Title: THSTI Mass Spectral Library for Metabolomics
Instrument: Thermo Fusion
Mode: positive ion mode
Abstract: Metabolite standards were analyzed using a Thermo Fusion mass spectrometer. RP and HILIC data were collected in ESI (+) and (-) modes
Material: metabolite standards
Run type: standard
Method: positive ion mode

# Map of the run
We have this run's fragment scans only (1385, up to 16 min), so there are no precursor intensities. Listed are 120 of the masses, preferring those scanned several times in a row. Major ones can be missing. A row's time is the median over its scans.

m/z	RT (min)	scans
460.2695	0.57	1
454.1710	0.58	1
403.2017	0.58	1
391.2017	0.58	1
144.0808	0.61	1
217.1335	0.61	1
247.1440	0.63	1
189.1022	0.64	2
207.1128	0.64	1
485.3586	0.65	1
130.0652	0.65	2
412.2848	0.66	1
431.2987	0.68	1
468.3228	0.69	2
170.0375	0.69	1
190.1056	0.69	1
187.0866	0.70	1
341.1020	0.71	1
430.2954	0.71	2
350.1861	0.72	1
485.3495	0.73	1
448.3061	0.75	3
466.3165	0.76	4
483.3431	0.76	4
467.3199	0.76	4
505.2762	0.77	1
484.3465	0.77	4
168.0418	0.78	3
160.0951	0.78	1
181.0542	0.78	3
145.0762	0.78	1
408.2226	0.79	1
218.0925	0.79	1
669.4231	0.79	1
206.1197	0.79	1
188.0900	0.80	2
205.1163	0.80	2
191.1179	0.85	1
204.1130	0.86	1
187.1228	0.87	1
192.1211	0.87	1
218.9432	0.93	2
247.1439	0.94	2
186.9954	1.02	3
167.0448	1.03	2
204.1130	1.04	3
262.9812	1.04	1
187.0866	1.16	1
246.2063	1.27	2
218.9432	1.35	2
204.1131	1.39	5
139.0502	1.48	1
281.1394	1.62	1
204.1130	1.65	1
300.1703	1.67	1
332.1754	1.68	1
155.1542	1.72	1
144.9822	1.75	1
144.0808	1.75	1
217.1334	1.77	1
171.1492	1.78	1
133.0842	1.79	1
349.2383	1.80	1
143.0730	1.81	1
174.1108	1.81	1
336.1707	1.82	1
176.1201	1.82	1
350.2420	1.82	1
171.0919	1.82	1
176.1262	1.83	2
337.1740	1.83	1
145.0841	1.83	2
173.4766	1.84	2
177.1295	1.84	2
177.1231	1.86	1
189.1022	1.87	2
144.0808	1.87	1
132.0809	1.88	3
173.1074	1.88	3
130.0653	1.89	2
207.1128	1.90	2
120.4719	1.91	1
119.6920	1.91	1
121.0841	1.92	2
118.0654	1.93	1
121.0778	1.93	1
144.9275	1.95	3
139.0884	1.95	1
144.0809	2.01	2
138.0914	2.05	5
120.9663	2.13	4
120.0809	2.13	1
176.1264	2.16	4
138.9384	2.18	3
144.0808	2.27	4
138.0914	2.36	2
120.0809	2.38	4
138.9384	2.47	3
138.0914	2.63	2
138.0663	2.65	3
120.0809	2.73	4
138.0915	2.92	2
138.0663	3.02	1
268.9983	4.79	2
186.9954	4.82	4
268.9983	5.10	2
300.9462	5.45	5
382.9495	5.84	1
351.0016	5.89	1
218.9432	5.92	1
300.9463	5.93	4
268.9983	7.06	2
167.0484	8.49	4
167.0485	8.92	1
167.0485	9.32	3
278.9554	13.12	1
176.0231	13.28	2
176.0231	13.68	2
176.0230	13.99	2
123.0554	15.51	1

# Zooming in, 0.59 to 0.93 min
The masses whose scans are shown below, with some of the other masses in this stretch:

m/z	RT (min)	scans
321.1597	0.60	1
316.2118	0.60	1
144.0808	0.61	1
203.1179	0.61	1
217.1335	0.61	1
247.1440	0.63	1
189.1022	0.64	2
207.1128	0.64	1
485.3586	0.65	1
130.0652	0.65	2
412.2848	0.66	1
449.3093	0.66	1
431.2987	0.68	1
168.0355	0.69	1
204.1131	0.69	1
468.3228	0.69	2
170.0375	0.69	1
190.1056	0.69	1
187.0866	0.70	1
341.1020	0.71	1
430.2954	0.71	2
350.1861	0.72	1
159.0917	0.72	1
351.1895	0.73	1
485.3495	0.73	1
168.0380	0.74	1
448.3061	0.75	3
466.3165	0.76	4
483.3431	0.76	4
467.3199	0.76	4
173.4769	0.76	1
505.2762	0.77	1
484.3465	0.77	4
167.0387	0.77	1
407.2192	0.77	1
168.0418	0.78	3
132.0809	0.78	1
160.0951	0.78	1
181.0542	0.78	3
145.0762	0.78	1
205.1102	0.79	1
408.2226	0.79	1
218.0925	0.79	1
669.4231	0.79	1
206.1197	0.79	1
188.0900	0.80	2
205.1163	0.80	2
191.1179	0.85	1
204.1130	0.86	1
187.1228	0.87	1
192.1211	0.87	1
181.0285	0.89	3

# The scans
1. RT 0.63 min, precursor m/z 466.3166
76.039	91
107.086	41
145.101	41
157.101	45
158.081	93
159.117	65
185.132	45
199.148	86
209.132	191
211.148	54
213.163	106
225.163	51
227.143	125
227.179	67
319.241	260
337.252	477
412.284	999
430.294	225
[M+H]+, C26H43NO6, C1CC2C3C(O)CC4CC(O)CCC4(C)C3CC(O)C2(C)C1C(C)CCC(O)=NCC(=O)O, glycocholic acid [level 2]. Compound class: Lipids and lipid-like molecules > Steroids and steroid derivatives.
Fragment ions: m/z 76.039 C2H6NO2+ | m/z 107.086 C8H11+ | m/z 145.101 C11H13+ | m/z 157.101 C12H13+ | m/z 158.081 C7H12NO3+ | m/z 159.117 C12H15+ | m/z 185.132 C14H17+ | m/z 199.148 C15H19+ | m/z 209.132 C16H17+ | m/z 211.148 C16H19+ | m/z 213.163 C16H21+ | m/z 225.163 C17H21+ | m/z 227.143 C16H19O+ | m/z 227.179 C17H23+ | m/z 319.241 C24H31+ | m/z 337.252 C24H33O+ | m/z 412.284 C26H38NO3+ loss of 3 H2O | m/z 430.294 C26H40NO4+ loss of 2 H2O

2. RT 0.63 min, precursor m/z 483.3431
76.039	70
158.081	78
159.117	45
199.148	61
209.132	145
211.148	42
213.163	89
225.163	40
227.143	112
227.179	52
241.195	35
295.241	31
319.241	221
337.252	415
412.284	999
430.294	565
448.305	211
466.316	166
Appears at about the same time as scan 1, and the two masses fit one molecule, C26H43NO6, as [M+H]+ there and [M+NH4]+ here. Tentative: glycocholic acid (C26H43NO6, [M+NH4]+), CC(CCC(O)=NCC(=O)O)C1CCC2C3C(O)CC4CC(O)CCC4(C)C3CC(O)C12C, or a close isomer. Compound class: Steroids and steroid derivatives.
Fragment ions: m/z 76.039 C2H6NO2+ | m/z 158.081 C7H12NO3+ | m/z 159.117 C12H15+ | m/z 199.148 C15H19+ | m/z 209.132 C16H17+ | m/z 211.148 C16H19+ | m/z 213.163 C16H21+ | m/z 225.163 C17H21+ | m/z 227.143 C16H19O+ | m/z 227.179 C17H23+ | m/z 241.195 C18H25+ | m/z 319.241 C24H31+ | m/z 337.252 C24H33O+ | m/z 412.284 C26H38NO3+ | m/z 430.294 C26H40NO4+ loss of 2 H2O + NH3

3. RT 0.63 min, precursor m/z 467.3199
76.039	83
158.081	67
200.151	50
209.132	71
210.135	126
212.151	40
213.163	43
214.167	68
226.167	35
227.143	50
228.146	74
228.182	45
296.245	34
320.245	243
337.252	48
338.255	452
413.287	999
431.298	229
Composition C26H44NO6+; not identified further. The selected precursor is its M+1 isotope peak.

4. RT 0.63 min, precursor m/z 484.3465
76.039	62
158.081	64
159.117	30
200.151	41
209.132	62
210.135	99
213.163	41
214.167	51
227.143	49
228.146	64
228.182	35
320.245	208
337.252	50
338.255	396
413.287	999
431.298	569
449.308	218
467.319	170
Composition C26H47N2O6+; not identified further. The selected precursor is its M+1 isotope peak.

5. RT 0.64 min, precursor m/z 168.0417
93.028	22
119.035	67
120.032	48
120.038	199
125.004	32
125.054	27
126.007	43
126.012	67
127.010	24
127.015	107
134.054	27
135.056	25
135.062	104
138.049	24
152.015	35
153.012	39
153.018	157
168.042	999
Composition C6H7N4S+; not identified further. The selected precursor is its M+1 isotope peak.

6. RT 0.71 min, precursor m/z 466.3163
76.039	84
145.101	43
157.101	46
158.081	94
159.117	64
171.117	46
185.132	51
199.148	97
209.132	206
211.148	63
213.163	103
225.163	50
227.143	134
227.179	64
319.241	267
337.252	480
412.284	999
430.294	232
[M+H]+ of glycocholic acid (C26H43NO6); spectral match. CC(CCC(O)=NCC(=O)O)C1CCC2C3C(O)CC4CC(O)CCC4(C)C3CC(O)C12C. Class: Lipids and lipid-like molecules / Steroids and steroid derivatives.
Fragment ions: m/z 76.039 C2H6NO2+ | m/z 145.101 C11H13+ | m/z 157.101 C12H13+ | m/z 158.081 C7H12NO3+ | m/z 159.117 C12H15+ | m/z 171.117 C13H15+ | m/z 185.132 C14H17+ | m/z 199.148 C15H19+ | m/z 209.132 C16H17+ | m/z 211.148 C16H19+ | m/z 213.163 C16H21+ | m/z 225.163 C17H21+ | m/z 227.143 C16H19O+ | m/z 227.179 C17H23+ | m/z 319.241 C24H31+ | m/z 337.252 C24H33O+ | m/z 412.284 C26H38NO3+ loss of 3 H2O | m/z 430.294 C26H40NO4+ loss of 2 H2O

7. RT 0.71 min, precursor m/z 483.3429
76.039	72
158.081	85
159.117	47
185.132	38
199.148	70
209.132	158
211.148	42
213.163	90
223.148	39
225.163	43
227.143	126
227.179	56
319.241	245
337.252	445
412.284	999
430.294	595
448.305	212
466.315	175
Comes out with scan 1, and the two masses fit one molecule, C26H43NO6, as [M+H]+ there and [M+NH4]+ here. Level 3: C26H43NO6 | [M+NH4]+ | glycocholic acid or isomer | CC(CCC(O)=NCC(=O)O)C1CCC2C3C(O)CC4CC(O)CCC4(C)C3CC(O)C12C. Compound class: Lipids and lipid-like molecules / Steroids and steroid derivatives.
Fragment ions: m/z 76.039 C2H6NO2+ | m/z 158.081 C7H12NO3+ | m/z 159.117 C12H15+ | m/z 185.132 C14H17+ | m/z 199.148 C15H19+ | m/z 209.132 C16H17+ | m/z 211.148 C16H19+ | m/z 213.163 C16H21+ | m/z 223.148 C17H19+ | m/z 225.163 C17H21+ | m/z 227.143 C16H19O+ | m/z 227.179 C17H23+ | m/z 319.241 C24H31+ | m/z 337.252 C24H33O+ | m/z 412.284 C26H38NO3+ | m/z 430.294 C26H40NO4+ loss of 2 H2O + NH3

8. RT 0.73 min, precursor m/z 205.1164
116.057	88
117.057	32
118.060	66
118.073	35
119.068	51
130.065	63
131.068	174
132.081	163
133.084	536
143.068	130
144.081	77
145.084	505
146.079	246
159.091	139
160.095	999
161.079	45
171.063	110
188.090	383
Composition C11H14N3O+; not identified further. The selected precursor is its M+1 isotope peak.

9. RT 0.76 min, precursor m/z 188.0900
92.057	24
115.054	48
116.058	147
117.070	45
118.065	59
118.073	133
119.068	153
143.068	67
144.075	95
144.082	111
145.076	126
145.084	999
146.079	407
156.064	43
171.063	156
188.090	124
Composition C11H11N2O+; not identified further. The selected precursor is its M+1 isotope peak.

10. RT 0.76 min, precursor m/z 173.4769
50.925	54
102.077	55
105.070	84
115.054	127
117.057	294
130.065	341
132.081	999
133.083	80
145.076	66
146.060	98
Unassigned.

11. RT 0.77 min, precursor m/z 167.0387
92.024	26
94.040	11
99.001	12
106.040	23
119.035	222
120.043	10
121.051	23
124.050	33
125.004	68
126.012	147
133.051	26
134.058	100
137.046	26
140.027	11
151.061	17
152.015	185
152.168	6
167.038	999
[M+H]+ of Thiopurine s-methylether (C6H6N4S); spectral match. CSc1ncnc2[nH]cnc12. Belongs to Imidazopyrimidines.
Fragment ions: m/z 94.040 C4H4N3+ loss of C2H3NS | m/z 99.001 C3H3N2S+ loss of C3H4N2 | m/z 106.040 C5H4N3+ loss of CH3NS | m/z 119.035 C5H3N4+ loss of CH4S | m/z 121.051 C5H5N4+ loss of CH2S | m/z 125.004 C4H3N3S+• | m/z 126.012 C4H4N3S+ loss of C2H3N | m/z 133.051 C6H5N4+ loss of H2S | m/z 134.058 C6H6N4+• | m/z 140.027 C5H6N3S+ loss of HCN | m/z 152.015 C5H4N4S+• | m/z 167.038 precursor

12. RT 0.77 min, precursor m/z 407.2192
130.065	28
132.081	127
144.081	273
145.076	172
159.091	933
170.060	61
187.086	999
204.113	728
Composition C22H27N6O2+; not identified further. Confidence 0.99. Likely class: Indoles and derivatives.
Fragment ions: m/z 132.081 C9H10N+ | m/z 144.081 C10H10N+ | m/z 145.076 C9H9N2+ | m/z 159.091 C10H11N2+ | m/z 170.060 C11H8NO+ | m/z 187.086 C11H11N2O+ | m/z 204.113 C11H14N3O+

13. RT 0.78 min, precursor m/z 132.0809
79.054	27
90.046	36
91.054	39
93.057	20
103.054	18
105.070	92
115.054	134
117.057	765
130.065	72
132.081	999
Composition C9H10N+; not identified further. Possibly formed in the source. Confidence 1.00.
Fragment ions: m/z 91.054 C7H7+ loss of C2H3N | m/z 105.070 C8H9+ loss of HCN | m/z 115.054 C9H7+ loss of NH3 | m/z 117.057 C8H7N+• | m/z 132.081 precursor

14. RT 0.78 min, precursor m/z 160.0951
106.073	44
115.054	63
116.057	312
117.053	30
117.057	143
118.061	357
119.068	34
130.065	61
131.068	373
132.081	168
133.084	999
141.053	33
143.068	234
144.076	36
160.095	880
Composition C10H11N2+; not identified further. The selected precursor is its M+1 isotope peak.

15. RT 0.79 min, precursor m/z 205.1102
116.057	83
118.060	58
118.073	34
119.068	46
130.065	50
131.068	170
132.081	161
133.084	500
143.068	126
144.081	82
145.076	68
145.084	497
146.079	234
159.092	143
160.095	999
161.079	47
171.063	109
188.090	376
Low-mass fragments fit 159.092 C10H11N2+, 144.081 C10H10N+, 132.081 C9H10N+, 130.065 C9H8N+.

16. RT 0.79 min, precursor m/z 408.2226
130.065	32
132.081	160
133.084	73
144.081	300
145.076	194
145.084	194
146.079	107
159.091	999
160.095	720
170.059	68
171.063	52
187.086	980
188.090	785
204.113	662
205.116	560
Composition C22H27N6O2+; not identified further. The selected precursor is its M+1 isotope peak. Confidence 0.95.

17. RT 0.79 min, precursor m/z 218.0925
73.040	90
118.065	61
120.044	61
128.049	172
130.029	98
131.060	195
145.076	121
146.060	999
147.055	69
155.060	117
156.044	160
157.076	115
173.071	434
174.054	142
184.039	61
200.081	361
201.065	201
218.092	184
Likely formula C11H11N3O2 ([M+H]+, ion C11H12N3O2+). Confidence 0.91.
Candidates for C11H11N3O2 [M+H]+, with the chance of each: O=C1NNCC2Nc3ccccc3C(=O)C12, p=0.16 | NC1CC2(NC1=O)C(=O)Nc1ccccc12 (in silico), p=0.06 | none of these, p=0.78
Fragment ions: m/z 73.040 C2H5N2O+ | m/z 118.065 C8H8N+ | m/z 120.044 C7H6NO+ loss of C4H6N2O | m/z 128.049 C9H6N+ loss of C2H6N2O2 | m/z 131.060 C8H7N2+ loss of C3H5NO2 | m/z 145.076 C9H9N2+ loss of C2H3NO2 | m/z 146.060 C9H8NO+ loss of C2H4N2O | m/z 147.055 C8H7N2O+ loss of C3H5NO | m/z 155.060 C10H7N2+ loss of CH5NO2 | m/z 156.044 C10H6NO+ loss of CH6N2O | m/z 157.076 C10H9N2+ loss of CH3NO2 | m/z 173.071 C10H9N2O+ loss of CH3NO | m/z 174.054 C10H8NO2+ loss of CH4N2 | m/z 200.081 C11H10N3O+ loss of H2O | m/z 201.065 C11H9N2O2+ loss of NH3 | m/z 218.092 precursor

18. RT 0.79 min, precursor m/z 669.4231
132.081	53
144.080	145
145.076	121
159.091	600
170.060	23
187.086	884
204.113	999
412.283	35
Tentative composition C37H57N4O7+. Confidence 0.54.
Fragment ions: m/z 132.081 C9H10N+ | m/z 144.080 C10H10N+ | m/z 145.076 C9H9N2+ | m/z 159.091 C10H11N2+ | m/z 187.086 C11H11N2O+ | m/z 204.113 C11H14N3O+

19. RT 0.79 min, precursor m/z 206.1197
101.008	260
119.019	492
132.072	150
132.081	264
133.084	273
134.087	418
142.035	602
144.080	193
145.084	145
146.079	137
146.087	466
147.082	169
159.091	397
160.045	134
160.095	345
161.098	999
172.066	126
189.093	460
Mass differences fit NH3 to 189.093, CH3NO to 161.098.

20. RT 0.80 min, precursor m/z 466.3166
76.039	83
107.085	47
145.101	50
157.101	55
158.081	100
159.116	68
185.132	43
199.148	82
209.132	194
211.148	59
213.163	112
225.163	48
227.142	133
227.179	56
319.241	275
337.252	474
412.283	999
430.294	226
Putatively glycocholic acid (C26H43NO6, [M+H]+): CC(CCC(O)=NCC(=O)O)C1CCC2C3C(O)CC4CC(O)CCC4(C)C3CC(O)C12C. Belongs to Lipids and lipid-like molecules / Steroids and steroid derivatives.
Fragment ions: m/z 76.039 C2H6NO2+ | m/z 107.085 C8H11+ | m/z 145.101 C11H13+ | m/z 157.101 C12H13+ | m/z 158.081 C7H12NO3+ | m/z 159.116 C12H15+ | m/z 185.132 C14H17+ | m/z 199.148 C15H19+ | m/z 209.132 C16H17+ | m/z 211.148 C16H19+ | m/z 213.163 C16H21+ | m/z 225.163 C17H21+ | m/z 227.142 C16H19O+ | m/z 227.179 C17H23+ | m/z 319.241 C24H31+ | m/z 337.252 C24H33O+ | m/z 412.283 C26H38NO3+ loss of 3 H2O | m/z 430.294 C26H40NO4+ loss of 2 H2O

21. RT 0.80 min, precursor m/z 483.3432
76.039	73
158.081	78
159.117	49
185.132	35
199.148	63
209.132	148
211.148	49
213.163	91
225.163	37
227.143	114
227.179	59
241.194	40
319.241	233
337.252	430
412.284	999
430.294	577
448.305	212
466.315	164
Elutes with scan 1, and the two masses fit one molecule, C26H43NO6, as [M+H]+ there and [M+NH4]+ here. Tentative: glycocholic acid (C26H43NO6, [M+NH4]+), C1CC(O)CC2CC(O)C3C(CC(O)C4(C)C(C(C)CCC(O)=NCC(=O)O)CCC34)C12C, or a close isomer. Belongs to Steroids and steroid derivatives.
Fragment ions: m/z 76.039 C2H6NO2+ | m/z 158.081 C7H12NO3+ | m/z 159.117 C12H15+ | m/z 185.132 C14H17+ | m/z 199.148 C15H19+ | m/z 209.132 C16H17+ | m/z 211.148 C16H19+ | m/z 213.163 C16H21+ | m/z 225.163 C17H21+ | m/z 227.143 C16H19O+ | m/z 227.179 C17H23+ | m/z 241.194 C18H25+ | m/z 319.241 C24H31+ | m/z 337.252 C24H33O+ | m/z 412.284 C26H38NO3+ | m/z 430.294 C26H40NO4+ loss of 2 H2O + NH3

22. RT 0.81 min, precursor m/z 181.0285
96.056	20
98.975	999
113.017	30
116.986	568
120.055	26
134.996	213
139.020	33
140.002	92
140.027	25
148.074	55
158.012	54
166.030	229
Reads as calcium adduct ion (CaC6H9N2O2+). Confidence 0.89.

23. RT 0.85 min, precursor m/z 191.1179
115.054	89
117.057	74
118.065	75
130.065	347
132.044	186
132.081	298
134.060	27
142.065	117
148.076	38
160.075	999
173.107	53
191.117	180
Likely formula C11H14N2O ([M+H]+, ion C11H15N2O+). Confidence 0.99. Likely class: Indoles and derivatives.
Candidates for C11H14N2O [M+H]+, with the chance of each: 2-HO-NMT, CNCCC1C(=O)Nc2ccccc21, p=0.18 | alline, CN1CCC2(O)c3ccccc3NC12, p=0.07 | none of these, p=0.75
Fragment ions: m/z 115.054 C9H7+ loss of C2H8N2O | m/z 118.065 C8H8N+ loss of C3H7NO | m/z 130.065 C9H8N+ loss of C2H7NO | m/z 132.044 C8H6NO+ loss of C3H9N | m/z 132.081 C9H10N+ loss of C2H5NO | m/z 142.065 C10H8N+ | m/z 160.075 C10H10NO+ loss of CH5N | m/z 173.107 C11H13N2+ loss of H2O | m/z 191.117 precursor

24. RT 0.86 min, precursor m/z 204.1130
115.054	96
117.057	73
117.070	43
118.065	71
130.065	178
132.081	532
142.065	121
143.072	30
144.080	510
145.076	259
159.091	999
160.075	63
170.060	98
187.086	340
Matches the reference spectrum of tryptophanamide. Formula C11H13N3O, ion [M+H]+, structure NC(=O)C(N)Cc1c[nH]c2ccccc12. Class: Organoheterocyclic compounds / Indoles and derivatives.
Fragment ions: m/z 115.054 C9H7+ loss of C2H7N3O | m/z 117.070 C9H9+ loss of C2H5N3O | m/z 118.065 C8H8N+ loss of C3H6N2O | m/z 130.065 C9H8N+ indolylmethyl (quinolinium) | m/z 132.081 C9H10N+ loss of C2H4N2O | m/z 142.065 C10H8N+ loss of CH6N2O | m/z 144.080 C10H10N+ loss of CH4N2O | m/z 145.076 C9H9N2+ loss of C2H5NO | m/z 159.091 C10H11N2+ tryptophan immonium | m/z 160.075 C10H10NO+ loss of CH4N2 | m/z 187.086 C11H11N2O+ loss of NH3

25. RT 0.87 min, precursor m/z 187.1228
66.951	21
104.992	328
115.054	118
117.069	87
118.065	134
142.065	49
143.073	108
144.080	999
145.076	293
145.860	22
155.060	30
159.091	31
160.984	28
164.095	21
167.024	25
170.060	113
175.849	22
Likely formula C12H14N2 ([M+H]+, ion C12H15N2+). Confidence 0.92.
Fragment ions: m/z 115.054 C9H7+ loss of C3H8N2 | m/z 117.069 C9H9+ loss of C3H6N2 | m/z 118.065 C8H8N+ loss of C4H7N | m/z 142.065 C10H8N+ loss of C2H7N | m/z 143.073 C10H9N+• | m/z 144.080 C10H10N+ loss of C2H5N | m/z 145.076 C9H9N2+ loss of C3H6

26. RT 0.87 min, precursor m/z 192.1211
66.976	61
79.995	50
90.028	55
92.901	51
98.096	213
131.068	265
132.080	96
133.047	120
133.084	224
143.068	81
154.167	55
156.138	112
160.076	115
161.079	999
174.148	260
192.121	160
Composition C11H15N2O+; not identified further. The selected precursor is its M+1 isotope peak.

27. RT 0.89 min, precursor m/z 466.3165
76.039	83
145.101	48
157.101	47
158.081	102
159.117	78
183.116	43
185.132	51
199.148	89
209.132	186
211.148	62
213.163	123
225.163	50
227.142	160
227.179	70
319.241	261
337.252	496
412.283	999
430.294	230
[M+H]+, C26H43NO6, C1CC(C(C)CCC(O)=NCC(=O)O)C2(C)C(O)CC3C(C(O)CC4CC(O)CCC43C)C12, glycocholic acid [level 2]. (Steroids and steroid derivatives).
Fragment ions: m/z 76.039 C2H6NO2+ | m/z 145.101 C11H13+ | m/z 157.101 C12H13+ | m/z 158.081 C7H12NO3+ | m/z 159.117 C12H15+ | m/z 183.116 C14H15+ | m/z 185.132 C14H17+ | m/z 199.148 C15H19+ | m/z 209.132 C16H17+ | m/z 211.148 C16H19+ | m/z 213.163 C16H21+ | m/z 225.163 C17H21+ | m/z 227.142 C16H19O+ | m/z 227.179 C17H23+ | m/z 319.241 C24H31+ | m/z 337.252 C24H33O+ | m/z 412.283 C26H38NO3+ loss of 3 H2O | m/z 430.294 C26H40NO4+ loss of 2 H2O

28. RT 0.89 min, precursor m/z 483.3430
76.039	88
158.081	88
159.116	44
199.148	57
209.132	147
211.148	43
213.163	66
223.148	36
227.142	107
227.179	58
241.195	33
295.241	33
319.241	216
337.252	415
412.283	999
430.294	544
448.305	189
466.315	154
This mass peaks at the same time as that of scan 1, and the two masses fit one molecule, C26H43NO6, as [M+H]+ there and [M+NH4]+ here. C26H43NO6, [M+NH4]+: glycocholic acid or an isomer (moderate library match). CC(CCC(O)=NCC(=O)O)C1CCC2C3C(O)CC4CC(O)CCC4(C)C3CC(O)C12C. (Lipids and lipid-like molecules / Steroids and steroid derivatives).
Fragment ions: m/z 76.039 C2H6NO2+ | m/z 158.081 C7H12NO3+ | m/z 159.116 C12H15+ | m/z 199.148 C15H19+ | m/z 209.132 C16H17+ | m/z 211.148 C16H19+ | m/z 213.163 C16H21+ | m/z 223.148 C17H19+ | m/z 227.142 C16H19O+ | m/z 227.179 C17H23+ | m/z 241.195 C18H25+ | m/z 319.241 C24H31+ | m/z 337.252 C24H33O+ | m/z 412.283 C26H38NO3+ | m/z 430.294 C26H40NO4+ loss of 2 H2O + NH3

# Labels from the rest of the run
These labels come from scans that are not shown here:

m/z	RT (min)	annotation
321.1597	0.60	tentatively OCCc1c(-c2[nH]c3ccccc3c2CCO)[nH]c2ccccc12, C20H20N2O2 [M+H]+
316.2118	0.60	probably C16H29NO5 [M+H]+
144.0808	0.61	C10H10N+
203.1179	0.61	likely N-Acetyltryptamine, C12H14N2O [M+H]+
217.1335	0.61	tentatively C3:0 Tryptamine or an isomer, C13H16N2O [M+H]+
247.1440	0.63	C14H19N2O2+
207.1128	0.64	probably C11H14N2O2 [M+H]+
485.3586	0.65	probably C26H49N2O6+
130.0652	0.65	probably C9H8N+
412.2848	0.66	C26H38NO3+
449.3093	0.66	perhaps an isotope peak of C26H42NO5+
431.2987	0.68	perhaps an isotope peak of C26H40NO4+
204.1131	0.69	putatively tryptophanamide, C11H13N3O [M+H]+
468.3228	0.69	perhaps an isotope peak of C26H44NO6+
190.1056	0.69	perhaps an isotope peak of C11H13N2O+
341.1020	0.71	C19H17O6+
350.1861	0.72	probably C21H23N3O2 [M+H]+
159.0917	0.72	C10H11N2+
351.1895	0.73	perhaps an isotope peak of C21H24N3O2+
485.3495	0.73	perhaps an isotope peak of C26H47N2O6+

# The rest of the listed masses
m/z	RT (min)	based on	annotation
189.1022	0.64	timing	probably [M+H-H2O]+ of the molecule that gives 207.1128 (C11H14N2O2)
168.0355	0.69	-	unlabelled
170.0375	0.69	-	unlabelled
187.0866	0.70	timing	probably [M+H-NH3]+ of the molecule that gives 204.1131 (putatively tryptophanamide)
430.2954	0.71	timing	probably [M+H-2H2O]+ of the molecule that gives 466.3165 (putatively glycocholic acid)
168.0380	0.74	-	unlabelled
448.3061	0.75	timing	probably [M+H-H2O]+ of the molecule that gives 466.3165 (putatively glycocholic acid)
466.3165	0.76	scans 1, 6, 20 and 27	putatively glycocholic acid, C26H43NO6 [M+H]+
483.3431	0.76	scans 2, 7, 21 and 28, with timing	probably [M+NH4]+ of the molecule that gives 466.3165 (putatively glycocholic acid)
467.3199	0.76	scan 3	perhaps an isotope peak of C26H44NO6+
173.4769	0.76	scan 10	unlabelled
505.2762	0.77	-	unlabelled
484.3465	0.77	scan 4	perhaps an isotope peak of C26H47N2O6+
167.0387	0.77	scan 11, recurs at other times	putatively Thiopurine s-methylether, C6H6N4S [M+H]+ (perhaps background, or a peak's tail)
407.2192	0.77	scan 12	C22H27N6O2+
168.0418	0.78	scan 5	perhaps an isotope peak of C6H7N4S+
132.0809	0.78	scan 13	C9H10N+
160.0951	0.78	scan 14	perhaps an isotope peak of C10H11N2+
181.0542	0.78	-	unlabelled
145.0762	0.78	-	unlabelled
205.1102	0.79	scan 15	unlabelled
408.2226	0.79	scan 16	perhaps an isotope peak of C22H27N6O2+
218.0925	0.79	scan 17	probably C11H11N3O2 [M+H]+
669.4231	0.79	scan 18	tentatively C37H57N4O7+
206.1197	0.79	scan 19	unlabelled
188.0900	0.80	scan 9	perhaps an isotope peak of C11H11N2O+
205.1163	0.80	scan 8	perhaps an isotope peak of C11H14N3O+
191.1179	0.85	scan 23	probably C11H14N2O [M+H]+
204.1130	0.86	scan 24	putatively tryptophanamide, C11H13N3O [M+H]+
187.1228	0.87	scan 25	probably C12H14N2 [M+H]+
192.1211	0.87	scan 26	perhaps an isotope peak of C11H15N2O+
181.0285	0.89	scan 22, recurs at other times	probably a calcium adduct ion (perhaps background, or a peak's tail)

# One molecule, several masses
- At 0.64 min, 2 masses probably come from one molecule, C11H14N2O2: 207.1128 [M+H]+ and 189.1022 [M+H-H2O]+.
- At 0.69 min, 2 masses probably come from one molecule, putatively tryptophanamide (C11H13N3O): 204.1131 [M+H]+ and 187.0866 [M+H-NH3]+.
- At 0.76 min, 4 masses probably come from one molecule, putatively glycocholic acid (C26H43NO6): 466.3165 [M+H]+, 483.3431 [M+NH4]+, 448.3061 [M+H-H2O]+ and 430.2954 [M+H-2H2O]+.